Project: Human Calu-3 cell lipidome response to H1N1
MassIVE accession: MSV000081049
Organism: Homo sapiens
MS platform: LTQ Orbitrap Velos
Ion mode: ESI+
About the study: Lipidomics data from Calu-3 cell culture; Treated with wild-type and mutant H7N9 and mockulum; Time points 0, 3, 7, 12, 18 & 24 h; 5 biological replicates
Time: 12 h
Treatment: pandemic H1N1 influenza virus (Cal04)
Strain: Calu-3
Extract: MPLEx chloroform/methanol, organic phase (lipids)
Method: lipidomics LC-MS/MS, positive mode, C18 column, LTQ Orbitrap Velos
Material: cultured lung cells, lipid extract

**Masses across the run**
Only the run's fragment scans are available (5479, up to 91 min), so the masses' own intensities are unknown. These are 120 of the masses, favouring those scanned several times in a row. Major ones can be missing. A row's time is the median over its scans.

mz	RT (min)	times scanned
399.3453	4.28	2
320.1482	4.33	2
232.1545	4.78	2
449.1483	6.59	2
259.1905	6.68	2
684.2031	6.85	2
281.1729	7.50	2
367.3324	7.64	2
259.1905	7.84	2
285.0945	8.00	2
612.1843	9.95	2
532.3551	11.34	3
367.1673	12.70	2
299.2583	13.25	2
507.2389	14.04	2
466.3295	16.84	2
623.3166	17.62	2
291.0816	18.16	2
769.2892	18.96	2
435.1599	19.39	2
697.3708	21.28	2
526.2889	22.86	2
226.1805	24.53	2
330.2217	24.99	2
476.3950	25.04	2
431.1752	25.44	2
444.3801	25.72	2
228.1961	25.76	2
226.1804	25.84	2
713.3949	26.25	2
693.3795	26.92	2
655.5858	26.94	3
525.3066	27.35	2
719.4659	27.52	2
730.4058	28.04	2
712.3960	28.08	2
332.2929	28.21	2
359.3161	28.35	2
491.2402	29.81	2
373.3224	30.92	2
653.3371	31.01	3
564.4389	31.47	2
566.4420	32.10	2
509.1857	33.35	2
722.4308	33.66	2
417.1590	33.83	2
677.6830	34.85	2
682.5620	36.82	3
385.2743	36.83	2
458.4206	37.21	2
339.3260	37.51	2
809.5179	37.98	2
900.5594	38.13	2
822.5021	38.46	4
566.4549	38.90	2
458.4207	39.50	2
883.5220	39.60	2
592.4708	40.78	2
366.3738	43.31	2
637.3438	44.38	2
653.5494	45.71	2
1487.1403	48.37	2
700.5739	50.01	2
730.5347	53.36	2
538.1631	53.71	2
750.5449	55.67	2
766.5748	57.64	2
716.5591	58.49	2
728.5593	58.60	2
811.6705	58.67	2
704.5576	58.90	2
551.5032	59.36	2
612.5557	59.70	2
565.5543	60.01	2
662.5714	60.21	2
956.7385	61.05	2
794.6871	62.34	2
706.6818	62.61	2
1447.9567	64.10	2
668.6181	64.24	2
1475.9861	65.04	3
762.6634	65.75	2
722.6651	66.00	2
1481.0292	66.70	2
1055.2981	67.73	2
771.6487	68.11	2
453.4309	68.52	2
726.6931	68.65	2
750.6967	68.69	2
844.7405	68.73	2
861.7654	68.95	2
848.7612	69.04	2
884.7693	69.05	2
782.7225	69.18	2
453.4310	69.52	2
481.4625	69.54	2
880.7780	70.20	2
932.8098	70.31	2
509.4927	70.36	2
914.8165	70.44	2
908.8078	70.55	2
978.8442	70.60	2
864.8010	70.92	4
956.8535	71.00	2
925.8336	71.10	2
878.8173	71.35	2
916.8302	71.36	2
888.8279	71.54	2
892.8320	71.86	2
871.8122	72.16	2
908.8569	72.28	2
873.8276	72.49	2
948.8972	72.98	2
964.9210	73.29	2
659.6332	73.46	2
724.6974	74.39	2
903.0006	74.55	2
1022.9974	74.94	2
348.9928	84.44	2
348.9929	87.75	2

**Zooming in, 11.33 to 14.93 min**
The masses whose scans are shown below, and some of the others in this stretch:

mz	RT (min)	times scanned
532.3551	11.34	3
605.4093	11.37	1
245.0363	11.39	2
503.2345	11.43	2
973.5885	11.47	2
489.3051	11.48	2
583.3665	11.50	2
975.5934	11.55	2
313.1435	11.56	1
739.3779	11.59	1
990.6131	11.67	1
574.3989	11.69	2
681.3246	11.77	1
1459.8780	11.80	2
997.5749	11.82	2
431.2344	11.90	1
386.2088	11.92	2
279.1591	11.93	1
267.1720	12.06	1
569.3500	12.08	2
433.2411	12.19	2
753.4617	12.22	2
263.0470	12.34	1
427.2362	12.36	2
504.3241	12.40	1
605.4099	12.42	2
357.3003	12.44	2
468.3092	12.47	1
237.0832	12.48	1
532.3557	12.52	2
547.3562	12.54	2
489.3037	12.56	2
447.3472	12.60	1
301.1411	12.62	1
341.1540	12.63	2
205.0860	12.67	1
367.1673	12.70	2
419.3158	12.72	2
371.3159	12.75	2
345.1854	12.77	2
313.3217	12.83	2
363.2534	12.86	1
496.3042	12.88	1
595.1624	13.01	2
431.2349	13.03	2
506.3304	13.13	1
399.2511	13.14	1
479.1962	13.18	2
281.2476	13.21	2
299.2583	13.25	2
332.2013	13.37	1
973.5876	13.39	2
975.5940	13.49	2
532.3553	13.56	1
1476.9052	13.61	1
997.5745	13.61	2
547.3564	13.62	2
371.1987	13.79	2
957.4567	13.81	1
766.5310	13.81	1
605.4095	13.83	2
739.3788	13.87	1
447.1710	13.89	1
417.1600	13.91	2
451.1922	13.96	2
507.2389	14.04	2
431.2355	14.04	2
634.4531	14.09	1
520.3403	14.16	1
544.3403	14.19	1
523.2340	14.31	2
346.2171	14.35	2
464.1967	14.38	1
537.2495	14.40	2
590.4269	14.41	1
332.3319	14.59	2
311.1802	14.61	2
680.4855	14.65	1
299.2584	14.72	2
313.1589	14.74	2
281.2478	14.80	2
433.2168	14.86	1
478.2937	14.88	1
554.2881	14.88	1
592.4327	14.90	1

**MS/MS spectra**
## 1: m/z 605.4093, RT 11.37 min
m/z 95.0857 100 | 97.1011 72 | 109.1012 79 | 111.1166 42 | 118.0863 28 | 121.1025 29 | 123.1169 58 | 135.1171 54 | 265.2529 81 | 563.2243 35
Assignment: Fragments with one fitting formula: 135.1171 C10H15+, 123.1169 C9H15+, 109.1012 C8H13+, 97.1011 C7H13+, 95.0857 C7H11+. No formula scored well. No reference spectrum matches.

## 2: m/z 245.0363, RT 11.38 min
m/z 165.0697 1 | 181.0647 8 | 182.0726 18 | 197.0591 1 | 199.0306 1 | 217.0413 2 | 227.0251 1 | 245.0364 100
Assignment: Losses from the precursor: CO to 217.0413. Ion formula probably C14H10ClO2+.

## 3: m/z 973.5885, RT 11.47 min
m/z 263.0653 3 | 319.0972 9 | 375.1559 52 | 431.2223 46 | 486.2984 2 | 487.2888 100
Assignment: Ion formula probably C58H87O8P2+. A better scan would help confirm this.

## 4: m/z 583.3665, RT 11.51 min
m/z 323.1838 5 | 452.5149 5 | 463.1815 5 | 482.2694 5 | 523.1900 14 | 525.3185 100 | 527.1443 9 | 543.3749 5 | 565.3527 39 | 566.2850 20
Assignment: Candidate ion formulas, none certain: C35H51O7+, score 0.32. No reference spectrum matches.

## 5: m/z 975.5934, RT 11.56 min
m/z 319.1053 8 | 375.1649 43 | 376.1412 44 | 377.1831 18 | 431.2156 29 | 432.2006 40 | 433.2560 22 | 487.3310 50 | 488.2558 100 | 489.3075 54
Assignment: Ion formula probably C58H87O8P2+. What was isolated is the M+2 isotope of that ion.

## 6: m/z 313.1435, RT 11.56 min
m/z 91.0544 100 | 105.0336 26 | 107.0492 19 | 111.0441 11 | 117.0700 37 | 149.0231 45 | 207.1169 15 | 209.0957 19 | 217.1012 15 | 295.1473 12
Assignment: Likely formula C19H20O4 ([M+H]+, ion C19H21O4+). Class: Benzene and substituted derivatives.

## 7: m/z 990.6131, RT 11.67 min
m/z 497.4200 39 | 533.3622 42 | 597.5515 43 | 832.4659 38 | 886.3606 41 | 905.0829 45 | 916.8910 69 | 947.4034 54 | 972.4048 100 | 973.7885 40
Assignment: Ion formula probably C58H90NO8P2+. Another ion of the same compound would help confirm this.

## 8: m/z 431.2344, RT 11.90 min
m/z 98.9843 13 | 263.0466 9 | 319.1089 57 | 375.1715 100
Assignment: Losses from the precursor: C4H8 to 375.1715. Candidate ion formulas, none certain: C25H36O4P+, score 0.34. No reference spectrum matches.

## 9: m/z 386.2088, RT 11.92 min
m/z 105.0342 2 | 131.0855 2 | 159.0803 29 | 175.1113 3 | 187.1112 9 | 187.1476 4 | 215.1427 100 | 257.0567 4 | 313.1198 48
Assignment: Candidate ion formulas, none certain: C19H33NO5P+, score 0.58; C21H28N3O4+, score 0.16. The first would be C19H32NO5P as [M+H]+. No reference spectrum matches.

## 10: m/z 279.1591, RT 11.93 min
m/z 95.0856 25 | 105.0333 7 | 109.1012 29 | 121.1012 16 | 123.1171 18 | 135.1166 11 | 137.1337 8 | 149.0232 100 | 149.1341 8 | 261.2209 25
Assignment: Likely formula C16H22O4 ([M+H]+, ion C16H23O4+). Class: Benzene and substituted derivatives.

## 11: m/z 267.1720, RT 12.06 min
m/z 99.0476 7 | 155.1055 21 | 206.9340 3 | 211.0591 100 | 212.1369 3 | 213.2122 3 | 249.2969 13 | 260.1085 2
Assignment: Ion formula probably C12H28O4P+. Some main peaks are unassigned, so the spectrum may be mixed.

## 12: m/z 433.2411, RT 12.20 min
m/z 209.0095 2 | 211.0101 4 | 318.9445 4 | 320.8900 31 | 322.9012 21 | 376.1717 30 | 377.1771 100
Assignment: Losses from the precursor: C4H8 to 377.1771. Tentatively Buclizine, CC(C)(C)c1ccc(CN2CCN(C(c3ccccc3)c3ccc(Cl)cc3)CC2)cc1 (C28H33ClN2, [M+H]+). A better scan would help confirm this.
Candidates for C28H33ClN2 [M+H]+, with the chance of each:
  Buclizine, CC(C)(C)c1ccc(CN2CCN(C(c3ccccc3)c3ccc(Cl)cc3)CC2)cc1 (59%)
  something else (41%)

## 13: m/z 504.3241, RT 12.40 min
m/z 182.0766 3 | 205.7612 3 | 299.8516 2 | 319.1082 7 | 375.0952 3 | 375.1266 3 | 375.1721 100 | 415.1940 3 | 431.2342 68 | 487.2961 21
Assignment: Losses from the precursor: NH3 to 487.2961. Ion formula probably C29H47NO4P+.
Candidates for C29H43O4P [M+NH4]+, with the chance of each:
  CC(C)(C)c1cc2c(c(C(C)(C)C)c1)OP(=O)(O)Oc1c(cc(C(C)(C)C)cc1C(C)(C)C)C2 (38%)
  something else (62%)

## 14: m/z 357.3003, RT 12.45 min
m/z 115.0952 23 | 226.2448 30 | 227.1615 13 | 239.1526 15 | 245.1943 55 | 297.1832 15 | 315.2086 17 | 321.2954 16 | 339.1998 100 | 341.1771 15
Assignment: Ion formula probably C21H41O4+. A better scan would help confirm this. Some main peaks are unassigned, so the spectrum may be mixed.

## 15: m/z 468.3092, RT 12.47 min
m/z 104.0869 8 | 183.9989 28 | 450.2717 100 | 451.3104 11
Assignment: Ion formula probably C22H47NO7P+. A better scan would help confirm this.

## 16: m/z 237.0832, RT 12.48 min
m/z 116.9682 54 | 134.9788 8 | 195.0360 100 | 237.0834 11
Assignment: Reads as inorganic or metal-containing ion.

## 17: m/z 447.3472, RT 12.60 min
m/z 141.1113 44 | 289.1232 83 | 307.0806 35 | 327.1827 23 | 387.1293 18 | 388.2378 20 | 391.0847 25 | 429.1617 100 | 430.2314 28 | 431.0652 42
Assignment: Ion formula probably C28H47O4+. Some main peaks are unassigned, so the spectrum may be mixed.

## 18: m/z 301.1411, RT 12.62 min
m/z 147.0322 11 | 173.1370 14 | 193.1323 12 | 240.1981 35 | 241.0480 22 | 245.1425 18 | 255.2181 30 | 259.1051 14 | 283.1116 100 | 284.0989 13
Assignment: Ion formula probably C16H22NaO4+. Another ion of the same compound would help confirm this.

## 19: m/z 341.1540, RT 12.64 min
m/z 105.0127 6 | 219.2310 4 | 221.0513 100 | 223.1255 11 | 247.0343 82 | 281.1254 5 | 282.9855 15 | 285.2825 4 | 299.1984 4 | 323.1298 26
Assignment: Ion formula probably C24H21O2+. A better scan would help confirm this. Some main peaks are unassigned, so the spectrum may be mixed.

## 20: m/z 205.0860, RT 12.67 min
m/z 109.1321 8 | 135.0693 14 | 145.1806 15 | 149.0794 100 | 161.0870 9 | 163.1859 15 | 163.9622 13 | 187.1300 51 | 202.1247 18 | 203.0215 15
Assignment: Ion formula probably C12H13O3+. A better scan would help confirm this. Some main peaks are unassigned, so the spectrum may be mixed.

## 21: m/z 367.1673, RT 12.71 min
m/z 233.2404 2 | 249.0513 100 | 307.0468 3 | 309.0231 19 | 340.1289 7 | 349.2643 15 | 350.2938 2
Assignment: Ion formula probably C24H24NaO2+. Another ion of the same compound would help confirm this. Some main peaks are unassigned, so the spectrum may be mixed.

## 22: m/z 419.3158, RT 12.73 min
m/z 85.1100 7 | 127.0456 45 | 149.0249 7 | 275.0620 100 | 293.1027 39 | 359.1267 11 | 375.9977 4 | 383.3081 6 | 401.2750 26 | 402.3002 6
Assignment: Ion formula C26H43O4+; adduct and structure open. A better scan would help confirm this. Some main peaks are unassigned, so the spectrum may be mixed.

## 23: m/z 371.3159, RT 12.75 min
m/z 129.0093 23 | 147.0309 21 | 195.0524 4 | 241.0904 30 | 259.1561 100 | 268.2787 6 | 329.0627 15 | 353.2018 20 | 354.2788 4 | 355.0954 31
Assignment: Ion formula C22H43O4+; adduct and structure open. A better scan would help confirm this. Some main peaks are unassigned, so the spectrum may be mixed.

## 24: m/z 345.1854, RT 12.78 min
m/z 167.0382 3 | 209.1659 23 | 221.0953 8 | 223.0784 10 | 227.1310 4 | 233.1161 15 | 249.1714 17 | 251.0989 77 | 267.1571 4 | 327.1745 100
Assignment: Losses from the precursor: H2O to 327.1745. Ion formula probably C24H25O2+. A better scan would help confirm this. Some main peaks are unassigned, so the spectrum may be mixed.

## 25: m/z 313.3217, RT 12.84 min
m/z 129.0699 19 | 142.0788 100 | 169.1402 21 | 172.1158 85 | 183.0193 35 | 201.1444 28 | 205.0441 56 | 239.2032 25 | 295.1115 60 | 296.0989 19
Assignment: Ion formula C19H41N2O+; adduct and structure open. A better scan would help confirm this.

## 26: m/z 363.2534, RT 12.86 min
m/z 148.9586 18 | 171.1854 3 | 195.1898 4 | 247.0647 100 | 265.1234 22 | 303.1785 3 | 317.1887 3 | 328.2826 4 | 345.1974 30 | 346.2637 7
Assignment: Ion formula probably C22H35O4+. A better scan would help confirm this. Some main peaks are unassigned, so the spectrum may be mixed.

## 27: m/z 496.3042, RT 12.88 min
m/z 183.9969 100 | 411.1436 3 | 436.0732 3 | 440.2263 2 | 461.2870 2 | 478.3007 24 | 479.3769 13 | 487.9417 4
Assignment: Ion formula probably C23H47NO8P+. A better scan would help confirm this. Some main peaks are unassigned, so the spectrum may be mixed.

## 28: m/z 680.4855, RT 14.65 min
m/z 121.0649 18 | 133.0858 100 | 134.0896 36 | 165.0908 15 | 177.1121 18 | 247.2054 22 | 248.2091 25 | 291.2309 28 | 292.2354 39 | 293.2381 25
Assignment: Likely formula C35H64O11 ([M+NH4]+, ion C35H68NO11+). What was isolated is the M+2 isotope of that ion.

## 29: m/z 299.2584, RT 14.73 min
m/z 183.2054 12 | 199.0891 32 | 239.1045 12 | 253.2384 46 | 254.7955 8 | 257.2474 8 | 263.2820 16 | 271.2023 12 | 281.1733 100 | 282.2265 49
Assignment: Ion formula probably C18H35O3+. Some main peaks are unassigned, so the spectrum may be mixed.

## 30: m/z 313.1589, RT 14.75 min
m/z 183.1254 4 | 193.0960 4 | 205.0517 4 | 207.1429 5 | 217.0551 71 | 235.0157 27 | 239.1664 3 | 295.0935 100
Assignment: Ion formula C23H21O+; adduct and structure open. A better scan would help confirm this. Some main peaks are unassigned, so the spectrum may be mixed.

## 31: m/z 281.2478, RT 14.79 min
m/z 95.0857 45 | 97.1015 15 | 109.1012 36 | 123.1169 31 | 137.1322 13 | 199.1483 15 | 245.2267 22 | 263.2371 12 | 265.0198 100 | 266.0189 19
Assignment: Losses from the precursor: H2O to 263.2371, 2 H2O to 245.2267. Ion formula C18H33O2+; adduct and structure open.

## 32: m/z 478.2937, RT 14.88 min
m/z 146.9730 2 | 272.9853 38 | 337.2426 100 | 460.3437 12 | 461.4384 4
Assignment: Ion formula probably C23H45NO7P+. A better scan would help confirm this.

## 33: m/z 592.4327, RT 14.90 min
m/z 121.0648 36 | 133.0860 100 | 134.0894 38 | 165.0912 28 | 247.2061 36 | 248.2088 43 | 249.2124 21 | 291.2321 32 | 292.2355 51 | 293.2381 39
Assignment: No formula scored well. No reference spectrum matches.

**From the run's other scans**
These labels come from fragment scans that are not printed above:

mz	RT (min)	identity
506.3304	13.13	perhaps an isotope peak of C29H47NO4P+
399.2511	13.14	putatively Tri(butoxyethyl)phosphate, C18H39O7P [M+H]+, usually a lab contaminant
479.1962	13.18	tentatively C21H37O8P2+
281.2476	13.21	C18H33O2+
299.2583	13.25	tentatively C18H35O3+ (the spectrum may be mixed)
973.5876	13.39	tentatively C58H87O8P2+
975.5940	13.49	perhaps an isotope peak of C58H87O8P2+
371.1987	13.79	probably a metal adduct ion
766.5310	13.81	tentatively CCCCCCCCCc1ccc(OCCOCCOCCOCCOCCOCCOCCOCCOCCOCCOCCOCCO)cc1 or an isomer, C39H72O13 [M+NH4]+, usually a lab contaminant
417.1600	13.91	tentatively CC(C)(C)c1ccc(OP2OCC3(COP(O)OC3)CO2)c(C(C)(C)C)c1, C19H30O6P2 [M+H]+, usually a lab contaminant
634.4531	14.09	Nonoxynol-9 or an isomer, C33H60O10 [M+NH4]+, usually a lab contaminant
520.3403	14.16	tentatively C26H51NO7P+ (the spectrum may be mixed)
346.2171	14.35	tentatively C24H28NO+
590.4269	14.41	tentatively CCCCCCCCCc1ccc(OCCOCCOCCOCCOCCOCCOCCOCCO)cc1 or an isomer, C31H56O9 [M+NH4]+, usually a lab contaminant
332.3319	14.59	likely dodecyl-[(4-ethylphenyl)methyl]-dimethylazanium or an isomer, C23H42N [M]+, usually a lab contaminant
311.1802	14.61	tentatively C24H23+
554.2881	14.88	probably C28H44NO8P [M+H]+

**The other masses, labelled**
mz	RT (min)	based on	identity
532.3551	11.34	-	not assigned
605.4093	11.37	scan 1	not assigned
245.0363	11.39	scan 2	tentatively C14H10ClO2+
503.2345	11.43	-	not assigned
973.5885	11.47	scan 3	tentatively C58H87O8P2+
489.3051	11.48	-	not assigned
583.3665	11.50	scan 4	not assigned
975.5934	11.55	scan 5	perhaps an isotope peak of C58H87O8P2+
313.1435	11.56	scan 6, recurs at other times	probably C19H20O4 [M+H]+ (perhaps background, or a peak's tail)
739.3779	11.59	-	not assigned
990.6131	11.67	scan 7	tentatively C58H90NO8P2+
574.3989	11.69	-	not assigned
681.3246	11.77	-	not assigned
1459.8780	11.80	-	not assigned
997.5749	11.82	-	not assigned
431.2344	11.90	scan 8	not assigned
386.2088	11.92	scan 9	not assigned
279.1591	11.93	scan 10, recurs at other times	probably C16H22O4 [M+H]+ (perhaps background, or a peak's tail)
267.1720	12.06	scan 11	tentatively C12H28O4P+ (the spectrum may be mixed)
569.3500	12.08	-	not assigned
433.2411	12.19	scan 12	tentatively Buclizine, C28H33ClN2 [M+H]+
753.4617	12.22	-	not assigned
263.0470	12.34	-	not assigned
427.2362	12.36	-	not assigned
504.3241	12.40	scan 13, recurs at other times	tentatively C29H47NO4P+ (perhaps background, or a peak's tail)
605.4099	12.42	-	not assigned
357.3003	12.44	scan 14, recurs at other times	tentatively C21H41O4+ (the spectrum may be mixed) (perhaps background, or a peak's tail)
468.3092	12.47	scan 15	tentatively C22H47NO7P+
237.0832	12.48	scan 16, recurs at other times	probably an inorganic or metal-containing ion (perhaps background, or a peak's tail)
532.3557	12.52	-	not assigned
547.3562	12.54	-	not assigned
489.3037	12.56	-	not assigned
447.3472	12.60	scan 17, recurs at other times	tentatively C28H47O4+ (the spectrum may be mixed) (perhaps background, or a peak's tail)
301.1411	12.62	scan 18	tentatively C16H22NaO4+
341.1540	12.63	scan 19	tentatively C24H21O2+ (the spectrum may be mixed)
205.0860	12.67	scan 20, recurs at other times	tentatively C12H13O3+ (the spectrum may be mixed) (perhaps background, or a peak's tail)
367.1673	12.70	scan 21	tentatively C24H24NaO2+ (the spectrum may be mixed)
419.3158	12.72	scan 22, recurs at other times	probably C26H43O4+ (the spectrum may be mixed) (perhaps background, or a peak's tail)
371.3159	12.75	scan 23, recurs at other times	probably C22H43O4+ (the spectrum may be mixed) (perhaps background, or a peak's tail)
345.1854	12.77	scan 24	tentatively C24H25O2+ (the spectrum may be mixed)
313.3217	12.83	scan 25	probably C19H41N2O+
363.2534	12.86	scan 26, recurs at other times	tentatively C22H35O4+ (the spectrum may be mixed) (perhaps background, or a peak's tail)
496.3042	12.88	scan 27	tentatively C23H47NO8P+ (the spectrum may be mixed)
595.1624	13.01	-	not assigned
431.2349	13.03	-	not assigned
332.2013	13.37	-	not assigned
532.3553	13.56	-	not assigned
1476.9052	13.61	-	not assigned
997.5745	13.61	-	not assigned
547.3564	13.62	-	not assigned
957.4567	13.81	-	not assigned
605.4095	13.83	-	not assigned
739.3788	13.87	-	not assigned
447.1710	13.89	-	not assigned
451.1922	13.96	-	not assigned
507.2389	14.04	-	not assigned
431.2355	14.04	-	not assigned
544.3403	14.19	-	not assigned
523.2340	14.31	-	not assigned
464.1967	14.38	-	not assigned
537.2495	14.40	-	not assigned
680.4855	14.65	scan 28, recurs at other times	perhaps an isotope peak of C35H68NO11+ (perhaps background, or a peak's tail)
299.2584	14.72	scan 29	tentatively C18H35O3+ (the spectrum may be mixed)
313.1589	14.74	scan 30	probably C23H21O+ (the spectrum may be mixed)
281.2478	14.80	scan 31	C18H33O2+
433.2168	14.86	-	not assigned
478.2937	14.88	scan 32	tentatively C23H45NO7P+
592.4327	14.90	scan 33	not assigned